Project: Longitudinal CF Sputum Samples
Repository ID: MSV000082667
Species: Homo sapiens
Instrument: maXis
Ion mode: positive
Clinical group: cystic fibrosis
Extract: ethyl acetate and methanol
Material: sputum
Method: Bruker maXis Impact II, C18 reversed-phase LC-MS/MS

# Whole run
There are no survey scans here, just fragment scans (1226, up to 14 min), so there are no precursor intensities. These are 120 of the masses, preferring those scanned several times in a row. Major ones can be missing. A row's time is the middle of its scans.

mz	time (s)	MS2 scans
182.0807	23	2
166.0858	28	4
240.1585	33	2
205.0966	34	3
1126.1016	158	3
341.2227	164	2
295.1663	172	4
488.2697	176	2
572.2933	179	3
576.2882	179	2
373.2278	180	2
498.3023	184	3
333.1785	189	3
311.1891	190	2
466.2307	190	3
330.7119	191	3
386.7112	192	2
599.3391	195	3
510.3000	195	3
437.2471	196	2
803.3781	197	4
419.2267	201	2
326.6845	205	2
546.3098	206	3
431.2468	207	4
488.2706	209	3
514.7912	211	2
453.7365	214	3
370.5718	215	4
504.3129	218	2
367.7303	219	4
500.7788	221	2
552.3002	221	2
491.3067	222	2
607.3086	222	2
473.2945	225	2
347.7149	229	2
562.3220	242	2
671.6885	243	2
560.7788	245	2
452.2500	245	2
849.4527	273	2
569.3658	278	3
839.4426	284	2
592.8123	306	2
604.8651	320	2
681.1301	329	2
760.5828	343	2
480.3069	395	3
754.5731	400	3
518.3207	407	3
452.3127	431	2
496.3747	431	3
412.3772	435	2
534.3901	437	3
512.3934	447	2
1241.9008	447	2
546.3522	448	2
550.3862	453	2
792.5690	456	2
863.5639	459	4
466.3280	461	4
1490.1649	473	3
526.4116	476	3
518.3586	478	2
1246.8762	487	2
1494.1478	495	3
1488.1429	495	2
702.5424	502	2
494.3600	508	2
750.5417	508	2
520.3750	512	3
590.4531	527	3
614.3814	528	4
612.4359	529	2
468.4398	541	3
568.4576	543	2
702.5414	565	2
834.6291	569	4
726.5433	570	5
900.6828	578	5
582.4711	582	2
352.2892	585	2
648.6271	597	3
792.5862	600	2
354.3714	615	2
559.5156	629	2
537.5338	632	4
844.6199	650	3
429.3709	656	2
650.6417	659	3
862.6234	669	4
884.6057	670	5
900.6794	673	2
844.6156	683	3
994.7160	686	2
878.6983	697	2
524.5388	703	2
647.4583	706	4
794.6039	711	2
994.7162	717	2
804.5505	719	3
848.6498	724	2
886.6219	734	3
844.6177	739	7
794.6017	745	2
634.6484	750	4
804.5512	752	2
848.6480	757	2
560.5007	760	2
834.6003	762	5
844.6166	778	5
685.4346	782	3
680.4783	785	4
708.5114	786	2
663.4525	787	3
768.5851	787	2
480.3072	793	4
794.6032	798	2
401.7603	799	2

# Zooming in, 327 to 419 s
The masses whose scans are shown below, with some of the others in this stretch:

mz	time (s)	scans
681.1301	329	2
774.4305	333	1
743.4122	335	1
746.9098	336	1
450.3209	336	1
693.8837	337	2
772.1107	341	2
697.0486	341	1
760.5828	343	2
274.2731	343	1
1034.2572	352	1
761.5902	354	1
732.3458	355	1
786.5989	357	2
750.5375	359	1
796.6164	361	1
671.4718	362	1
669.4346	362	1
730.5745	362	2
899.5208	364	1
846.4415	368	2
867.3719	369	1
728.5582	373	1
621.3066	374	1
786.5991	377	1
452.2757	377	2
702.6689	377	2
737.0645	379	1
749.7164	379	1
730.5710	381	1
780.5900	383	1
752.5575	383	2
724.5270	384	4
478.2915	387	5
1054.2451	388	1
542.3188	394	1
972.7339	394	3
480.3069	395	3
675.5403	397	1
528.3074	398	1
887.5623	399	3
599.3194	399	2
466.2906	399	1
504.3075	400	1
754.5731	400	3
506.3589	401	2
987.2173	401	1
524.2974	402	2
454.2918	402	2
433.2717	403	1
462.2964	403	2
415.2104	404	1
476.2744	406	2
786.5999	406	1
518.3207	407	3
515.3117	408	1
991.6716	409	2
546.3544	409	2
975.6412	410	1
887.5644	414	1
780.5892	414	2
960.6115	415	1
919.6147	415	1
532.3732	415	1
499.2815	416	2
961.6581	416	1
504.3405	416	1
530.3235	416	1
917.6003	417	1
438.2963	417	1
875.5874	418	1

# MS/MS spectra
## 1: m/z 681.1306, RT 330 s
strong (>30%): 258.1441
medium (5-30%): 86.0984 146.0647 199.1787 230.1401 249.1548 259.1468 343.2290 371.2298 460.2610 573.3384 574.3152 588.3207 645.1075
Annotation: Mass differences fit 2 H2O to 645.1075.

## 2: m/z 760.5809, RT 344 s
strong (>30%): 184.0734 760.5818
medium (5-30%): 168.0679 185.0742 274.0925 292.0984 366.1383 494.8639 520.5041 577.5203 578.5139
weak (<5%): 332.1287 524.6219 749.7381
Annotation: [M+H]+ of PC 34:1, C42H82NO8P (rule-based lipid annotation).
Peaks:
  578.5139 C36H68NO4+
  760.5818 C42H83NO8P+ precursor

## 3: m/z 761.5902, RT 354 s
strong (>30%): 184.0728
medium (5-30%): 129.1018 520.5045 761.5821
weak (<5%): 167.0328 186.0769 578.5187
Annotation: Ion formula probably C42H83NO8P+. The selected precursor is its M+1 isotope peak. Estimated probability 0.56.

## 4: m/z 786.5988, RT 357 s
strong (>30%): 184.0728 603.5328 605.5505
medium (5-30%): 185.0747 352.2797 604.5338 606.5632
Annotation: PC 36:2, C44H84NO8P, [M+H]+; phosphatidylcholine by its class-specific fragments.
Peaks:
  603.5328 C39H71O4+

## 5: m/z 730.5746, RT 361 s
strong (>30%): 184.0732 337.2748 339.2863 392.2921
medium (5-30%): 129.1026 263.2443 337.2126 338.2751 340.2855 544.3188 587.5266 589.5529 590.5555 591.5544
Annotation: Ion formula probably C41H81NO7P+. Estimated probability 0.83. Class: Glycerophospholipids.
Peaks:
  337.2126 C16H34O5P+
  337.2748 C24H35N+•
  589.5529 C39H73O3+

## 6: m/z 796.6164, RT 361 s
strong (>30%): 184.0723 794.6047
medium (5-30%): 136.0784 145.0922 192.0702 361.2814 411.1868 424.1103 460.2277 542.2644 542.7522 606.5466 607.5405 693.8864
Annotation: Lipid: PC O-38:4 (C46H86NO7P, [M+H]+).
Peaks:
  607.5405 C35H76O5P+

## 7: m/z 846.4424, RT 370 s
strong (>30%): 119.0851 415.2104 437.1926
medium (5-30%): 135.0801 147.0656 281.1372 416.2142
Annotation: Ion formula probably C48H64NO12+. This ion alone may not settle the call. Estimated probability 0.60.
Peaks:
  119.0851 C9H11+
  135.0801 C9H11O+
  147.0656 C6H11O4+
  281.1372 C15H21O5+
  415.2104 C24H31O6+
  437.1926 C26H29O6+

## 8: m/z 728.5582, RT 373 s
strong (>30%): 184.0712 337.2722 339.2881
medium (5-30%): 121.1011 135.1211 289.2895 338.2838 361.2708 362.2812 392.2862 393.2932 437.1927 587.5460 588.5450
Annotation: Composition C41H79NO7P+; not identified further. Estimated probability 0.98. Class: Glycerophospholipids.
Peaks:
  121.1011 C9H13+
  337.2722 C21H37O3+
  338.2838 C24H36N+
  339.2881 C21H39O3+
  362.2812 C19H41NO3P+
  588.5450 C35H75NO3P+

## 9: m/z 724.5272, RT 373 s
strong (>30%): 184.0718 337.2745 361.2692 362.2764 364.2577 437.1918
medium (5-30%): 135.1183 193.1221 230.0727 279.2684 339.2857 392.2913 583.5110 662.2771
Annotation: Composition C41H75NO7P+; not identified further.

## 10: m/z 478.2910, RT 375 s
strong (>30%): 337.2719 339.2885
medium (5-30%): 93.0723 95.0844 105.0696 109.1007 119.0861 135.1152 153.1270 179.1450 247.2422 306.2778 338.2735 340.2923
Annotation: lysophosphatidylethanolamine; LPE 18:2; C23H44NO7P; [M+H]+.
Peaks:
  95.0844 C7H11+
  105.0696 C8H9+
  109.1007 C8H13+
  119.0861 C9H11+
  153.1270 C10H17O+
  247.2422 C18H31+
  306.2778 C20H36NO+
  337.2719 C21H37O3+
  339.2885 C21H39O3+

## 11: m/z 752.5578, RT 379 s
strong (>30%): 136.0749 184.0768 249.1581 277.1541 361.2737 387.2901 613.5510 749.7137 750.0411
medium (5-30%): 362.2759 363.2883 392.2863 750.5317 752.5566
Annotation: Ion formula probably C41H80NNaO7P+. This ion alone may not settle the call. Estimated probability 0.84.
Peaks:
  136.0749 C8H10NO+
  277.1541 C11H27NaO4P+
  361.2737 C23H37O3+
  363.2883 C23H39O3+
  387.2901 C28H37N+•
  613.5510 C39H74NaO3+
  752.5566 C41H80NNaO7P+ precursor

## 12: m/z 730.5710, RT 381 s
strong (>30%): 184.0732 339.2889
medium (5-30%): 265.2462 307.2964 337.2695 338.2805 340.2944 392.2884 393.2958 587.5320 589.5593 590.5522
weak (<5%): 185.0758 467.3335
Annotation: Composition C41H81NO7P+; not identified further. Estimated probability 1.00.
Peaks:
  338.2805 C17H41NO3P+
  339.2889 C21H39O3+

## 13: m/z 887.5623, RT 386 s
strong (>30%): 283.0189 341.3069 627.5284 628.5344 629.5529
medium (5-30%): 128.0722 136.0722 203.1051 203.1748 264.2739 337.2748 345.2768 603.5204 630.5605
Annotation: Ion formula probably C47H84O13P+. This scan alone may not settle the call.

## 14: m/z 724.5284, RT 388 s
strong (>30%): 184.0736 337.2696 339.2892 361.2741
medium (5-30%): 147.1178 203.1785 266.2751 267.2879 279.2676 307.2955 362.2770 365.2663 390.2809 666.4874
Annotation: Composition C41H75NO7P+; not identified further. Estimated probability 0.98. Class: Glycerophospholipids. This scan alone may not settle the call.
Peaks:
  203.1785 C15H23+
  279.2676 C19H35O+
  339.2892 C21H39O3+
  365.2663 C22H37O4+

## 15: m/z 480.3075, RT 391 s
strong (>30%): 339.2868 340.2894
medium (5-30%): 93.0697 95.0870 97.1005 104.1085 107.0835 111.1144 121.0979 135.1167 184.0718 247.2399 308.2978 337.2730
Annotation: Composition C23H47NO7P+; not identified further. Estimated probability 0.97. Class: Glycerophospholipids. This scan alone may not settle the call.
Peaks:
  93.0697 C7H9+
  97.1005 C7H13+
  135.1167 C10H15+
  337.2730 C21H37O3+
  339.2868 C21H39O3+

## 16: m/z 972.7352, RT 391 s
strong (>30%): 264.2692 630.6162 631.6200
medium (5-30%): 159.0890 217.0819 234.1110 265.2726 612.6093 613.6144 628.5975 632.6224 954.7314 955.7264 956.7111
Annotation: Composition C54H102NO13+; not identified further. This scan alone may not settle the call.

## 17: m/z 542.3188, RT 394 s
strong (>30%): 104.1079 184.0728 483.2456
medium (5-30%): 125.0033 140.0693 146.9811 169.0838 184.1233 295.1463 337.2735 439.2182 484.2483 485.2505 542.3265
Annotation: Composition C26H50NNaO7P+; not identified further. Estimated probability 0.97. Class: Glycerophospholipids.
Peaks:
  140.0693 C7H10NO2+
  146.9811 C2H5NaO4P+
  169.0838 C7H14NaO3+
  337.2735 C21H37O3+
  483.2456 C23H41NaO7P+ (C3H9N lost)

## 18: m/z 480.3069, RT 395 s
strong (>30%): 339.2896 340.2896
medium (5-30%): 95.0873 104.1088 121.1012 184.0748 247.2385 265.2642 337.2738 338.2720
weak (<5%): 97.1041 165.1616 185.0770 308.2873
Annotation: Composition C23H47NO7P+; not identified further. Estimated probability 0.97. Class: Glycerophospholipids. This scan alone may not settle the call.
Peaks:
  121.1012 C9H13+
  337.2738 C21H37O3+
  339.2896 C21H39O3+

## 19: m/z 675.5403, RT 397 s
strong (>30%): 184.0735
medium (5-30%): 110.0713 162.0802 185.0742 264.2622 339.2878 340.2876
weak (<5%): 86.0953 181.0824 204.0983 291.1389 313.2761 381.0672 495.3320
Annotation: Likely the lipid SM 32:1;O2 (C37H75N2O6P, [M+H]+). Estimated probability 0.75.
Peaks:
  86.0953 C5H12N+
  339.2878 C21H39O3+

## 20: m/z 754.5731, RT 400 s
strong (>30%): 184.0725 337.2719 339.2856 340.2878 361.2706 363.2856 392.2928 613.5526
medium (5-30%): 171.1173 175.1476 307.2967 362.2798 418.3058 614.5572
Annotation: Ion formula probably C43H81NO7P+.

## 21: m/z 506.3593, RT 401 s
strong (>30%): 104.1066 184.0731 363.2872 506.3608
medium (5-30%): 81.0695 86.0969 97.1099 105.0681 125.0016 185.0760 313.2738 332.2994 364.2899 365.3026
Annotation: Tentatively the lipid LPC O-18:2 (C26H52NO6P, [M+H]+). Estimated probability 0.64.
Peaks:
  81.0695 C6H9+
  86.0969 C5H12N+
  104.1066 C5H14NO+
  313.2738 C19H37O3+
  363.2872 C23H39O3+
  365.3026 C23H41O3+
  506.3608 C26H53NO6P+ precursor

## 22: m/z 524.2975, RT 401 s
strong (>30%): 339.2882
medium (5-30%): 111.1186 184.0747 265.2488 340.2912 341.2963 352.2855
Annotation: Ion C24H47NO9P+, likely [M+H]+ of C24H46NO9P; structure open. Estimated probability 0.87. Class: Glycerophospholipids. This scan alone may not settle the call.
Peaks:
  339.2882 C21H39O3+

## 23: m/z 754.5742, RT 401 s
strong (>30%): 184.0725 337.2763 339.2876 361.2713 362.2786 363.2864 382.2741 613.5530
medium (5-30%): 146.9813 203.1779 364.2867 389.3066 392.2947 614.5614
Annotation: Ion formula probably C43H81NO7P+. Estimated probability 0.75. Class: Glycerophospholipids.
Peaks:
  203.1779 C15H23+
  337.2763 C24H35N+•
  339.2876 C21H39O3+
  361.2713 C23H37O3+
  382.2741 C25H36NO2+
  389.3066 C28H39N+•
  392.2947 C27H38NO+
  613.5530 C41H73O3+
  614.5614 C37H77NO3P+

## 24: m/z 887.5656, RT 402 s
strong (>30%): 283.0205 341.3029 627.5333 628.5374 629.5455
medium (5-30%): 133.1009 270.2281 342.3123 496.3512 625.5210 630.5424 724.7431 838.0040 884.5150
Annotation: Likely the lipid PI 38:4 (C47H83O13P, [M+H]+). This scan alone may not settle the call. Estimated probability 0.72.
Peaks:
  133.1009 C10H13+
  283.0205 C8H12O9P+
  341.3029 C21H41O3+
  627.5333 C41H71O4+
  629.5455 C41H73O4+

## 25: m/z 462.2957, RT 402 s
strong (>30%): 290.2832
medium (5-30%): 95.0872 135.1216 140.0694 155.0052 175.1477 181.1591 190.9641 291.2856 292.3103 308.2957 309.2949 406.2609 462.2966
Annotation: Tentatively the lipid LPE O-18:3 (C23H44NO6P, [M+H]+). This scan alone may not settle the call. Estimated probability 0.54.
Peaks:
  140.0694 C7H10NO2+
  175.1477 C13H19+
  181.1591 C12H21O+
  290.2832 C20H36N+
  462.2966 C23H45NO6P+ precursor

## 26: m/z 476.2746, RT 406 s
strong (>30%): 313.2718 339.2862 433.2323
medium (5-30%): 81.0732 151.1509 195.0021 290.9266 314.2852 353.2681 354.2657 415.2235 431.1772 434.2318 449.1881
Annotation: Tentatively the lipid LPE 16:0 (C21H44NO7P, [M+Na]+). Estimated probability 0.58.
Peaks:
  195.0021 C3H9NaO6P+
  313.2718 C19H37O3+
  339.2862 C19H40NaO3+
  433.2323 C19H39NaO7P+ (C2H5N lost)

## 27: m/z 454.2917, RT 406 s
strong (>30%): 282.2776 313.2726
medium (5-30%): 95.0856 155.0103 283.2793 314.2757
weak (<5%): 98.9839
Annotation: Comes out with scan 26, and together they fit one molecule, C21H44NO7P, as [M+Na]+ there and [M+H]+ here. Level 3: LPE 16:0 | C21H44NO7P | [M+H]+. The spectrum gives chain length, not branching or attachment site.
Peaks:
  95.0856 C7H11+
  98.9839 H4O4P+
  155.0103 C3H8O5P+
  282.2776 C18H36NO+
  313.2726 C19H37O3+

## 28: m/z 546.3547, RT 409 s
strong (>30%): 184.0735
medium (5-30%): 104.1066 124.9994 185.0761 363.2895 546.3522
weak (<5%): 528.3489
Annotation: Fragments are those of a lysophosphatidylcholine. Mass fits LPC 20:3, C28H52NO7P, as [M+H]+.
Peaks:
  104.1066 C5H14NO+
  124.9994 C2H6O4P+
  363.2895 C23H39O3+
  546.3522 C28H53NO7P+ precursor

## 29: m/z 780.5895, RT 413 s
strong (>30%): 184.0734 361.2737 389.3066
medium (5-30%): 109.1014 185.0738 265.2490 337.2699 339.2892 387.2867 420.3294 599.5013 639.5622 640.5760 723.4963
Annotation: Ion formula probably C45H83NO7P+. Estimated probability 0.89. Class: Glycerophospholipids.
Peaks:
  109.1014 C8H13+
  339.2892 C21H39O3+
  361.2737 C23H37O3+
  387.2867 C25H39O3+
  389.3066 C28H39N+•
  599.5013 C39H67O4+
  640.5760 C39H79NO3P+

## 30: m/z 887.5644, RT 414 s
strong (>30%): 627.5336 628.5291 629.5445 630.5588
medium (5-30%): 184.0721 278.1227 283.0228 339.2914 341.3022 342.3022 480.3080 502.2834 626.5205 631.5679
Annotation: Ion formula probably C47H84O13P+. This scan alone may not settle the call.

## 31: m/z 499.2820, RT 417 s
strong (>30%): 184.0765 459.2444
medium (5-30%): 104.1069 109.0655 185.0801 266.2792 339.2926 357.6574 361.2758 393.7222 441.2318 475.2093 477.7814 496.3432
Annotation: Small ions: 104.1069 C5H14NO+. Often a marker: 104.1069 (choline); isomers are possible.

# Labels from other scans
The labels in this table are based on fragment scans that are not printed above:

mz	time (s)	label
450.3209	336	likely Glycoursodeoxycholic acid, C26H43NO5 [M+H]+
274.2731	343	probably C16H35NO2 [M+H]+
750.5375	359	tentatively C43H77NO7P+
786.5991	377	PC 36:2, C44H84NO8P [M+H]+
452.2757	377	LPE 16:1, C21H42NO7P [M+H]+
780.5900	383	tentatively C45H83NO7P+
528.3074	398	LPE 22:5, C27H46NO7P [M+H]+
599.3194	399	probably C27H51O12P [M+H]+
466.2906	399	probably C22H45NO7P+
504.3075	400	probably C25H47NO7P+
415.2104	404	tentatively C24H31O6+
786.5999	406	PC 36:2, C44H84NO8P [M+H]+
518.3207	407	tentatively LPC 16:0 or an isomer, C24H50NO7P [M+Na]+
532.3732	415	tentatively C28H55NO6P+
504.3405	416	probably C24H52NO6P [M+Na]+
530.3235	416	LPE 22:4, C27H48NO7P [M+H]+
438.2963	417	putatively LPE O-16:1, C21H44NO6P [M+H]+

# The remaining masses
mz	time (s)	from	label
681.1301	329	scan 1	unknown
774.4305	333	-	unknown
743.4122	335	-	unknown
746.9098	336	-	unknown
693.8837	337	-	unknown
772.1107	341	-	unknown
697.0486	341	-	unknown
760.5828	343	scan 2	PC 34:1, C42H82NO8P [M+H]+
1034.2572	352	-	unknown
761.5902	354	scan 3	perhaps an isotope peak of C42H83NO8P+
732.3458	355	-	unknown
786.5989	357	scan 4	PC 36:2, C44H84NO8P [M+H]+
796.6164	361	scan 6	PC O-38:4, C46H86NO7P [M+H]+
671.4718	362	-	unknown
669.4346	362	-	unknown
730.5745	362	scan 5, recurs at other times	tentatively C41H81NO7P+ (perhaps background, or a peak's tail)
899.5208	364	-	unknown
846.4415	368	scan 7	tentatively C48H64NO12+
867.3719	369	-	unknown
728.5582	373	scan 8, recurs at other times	C41H79NO7P+ (perhaps background, or a peak's tail)
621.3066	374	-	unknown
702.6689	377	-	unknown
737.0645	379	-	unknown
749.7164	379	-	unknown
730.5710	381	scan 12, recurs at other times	C41H81NO7P+ (perhaps background, or a peak's tail)
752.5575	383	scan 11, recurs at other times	tentatively C41H80NNaO7P+ (perhaps background, or a peak's tail)
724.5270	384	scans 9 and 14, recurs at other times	probably C41H75NO7P+ (perhaps background, or a peak's tail)
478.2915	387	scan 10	LPE 18:2, C23H44NO7P [M+H]+
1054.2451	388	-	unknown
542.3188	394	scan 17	C26H50NNaO7P+
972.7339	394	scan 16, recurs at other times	probably C54H102NO13+ (perhaps background, or a peak's tail)
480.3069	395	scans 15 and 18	probably C23H47NO7P+
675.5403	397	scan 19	likely SM 32:1;O2, C37H75N2O6P [M+H]+
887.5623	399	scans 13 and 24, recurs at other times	likely PI 38:4, C47H83O13P [M+H]+ (perhaps background, or a peak's tail)
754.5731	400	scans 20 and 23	tentatively C43H81NO7P+
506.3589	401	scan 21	tentatively LPC O-18:2, C26H52NO6P [M+H]+
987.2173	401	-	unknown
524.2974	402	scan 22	probably C24H46NO9P [M+H]+
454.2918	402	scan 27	LPE 16:0, C21H44NO7P [M+H]+
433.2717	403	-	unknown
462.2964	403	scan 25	tentatively LPE O-18:3, C23H44NO6P [M+H]+
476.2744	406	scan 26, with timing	probably [M+Na]+ of the molecule that gives 454.2918 (LPE 16:0)
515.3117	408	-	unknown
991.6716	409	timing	probably [2M+H]+ of the molecule that gives 518.3207 (tentatively LPC 16:0 or an isomer)
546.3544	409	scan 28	LPC 20:3, C28H52NO7P [M+H]+
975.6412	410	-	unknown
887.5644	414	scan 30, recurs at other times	tentatively C47H84O13P+ (perhaps background, or a peak's tail)
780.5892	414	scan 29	tentatively C45H83NO7P+
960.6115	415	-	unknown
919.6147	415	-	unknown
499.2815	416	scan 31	unknown
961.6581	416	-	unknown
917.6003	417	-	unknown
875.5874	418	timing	probably [2M+H]+ of the molecule that gives 438.2963 (putatively LPE O-16:1)

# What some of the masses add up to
- At 402 s, 2 masses probably come from one molecule, LPE 16:0 (C21H44NO7P): 454.2918 [M+H]+ and 476.2744 [M+Na]+.
- At 407 s, 2 masses probably come from one molecule, tentatively LPC 16:0 or an isomer (C24H50NO7P): 518.3207 [M+Na]+ and 991.6716 [2M+H]+.
- At 417 s, 2 masses probably come from one molecule, putatively LPE O-16:1 (C21H44NO6P): 438.2963 [M+H]+ and 875.5874 [2M+H]+.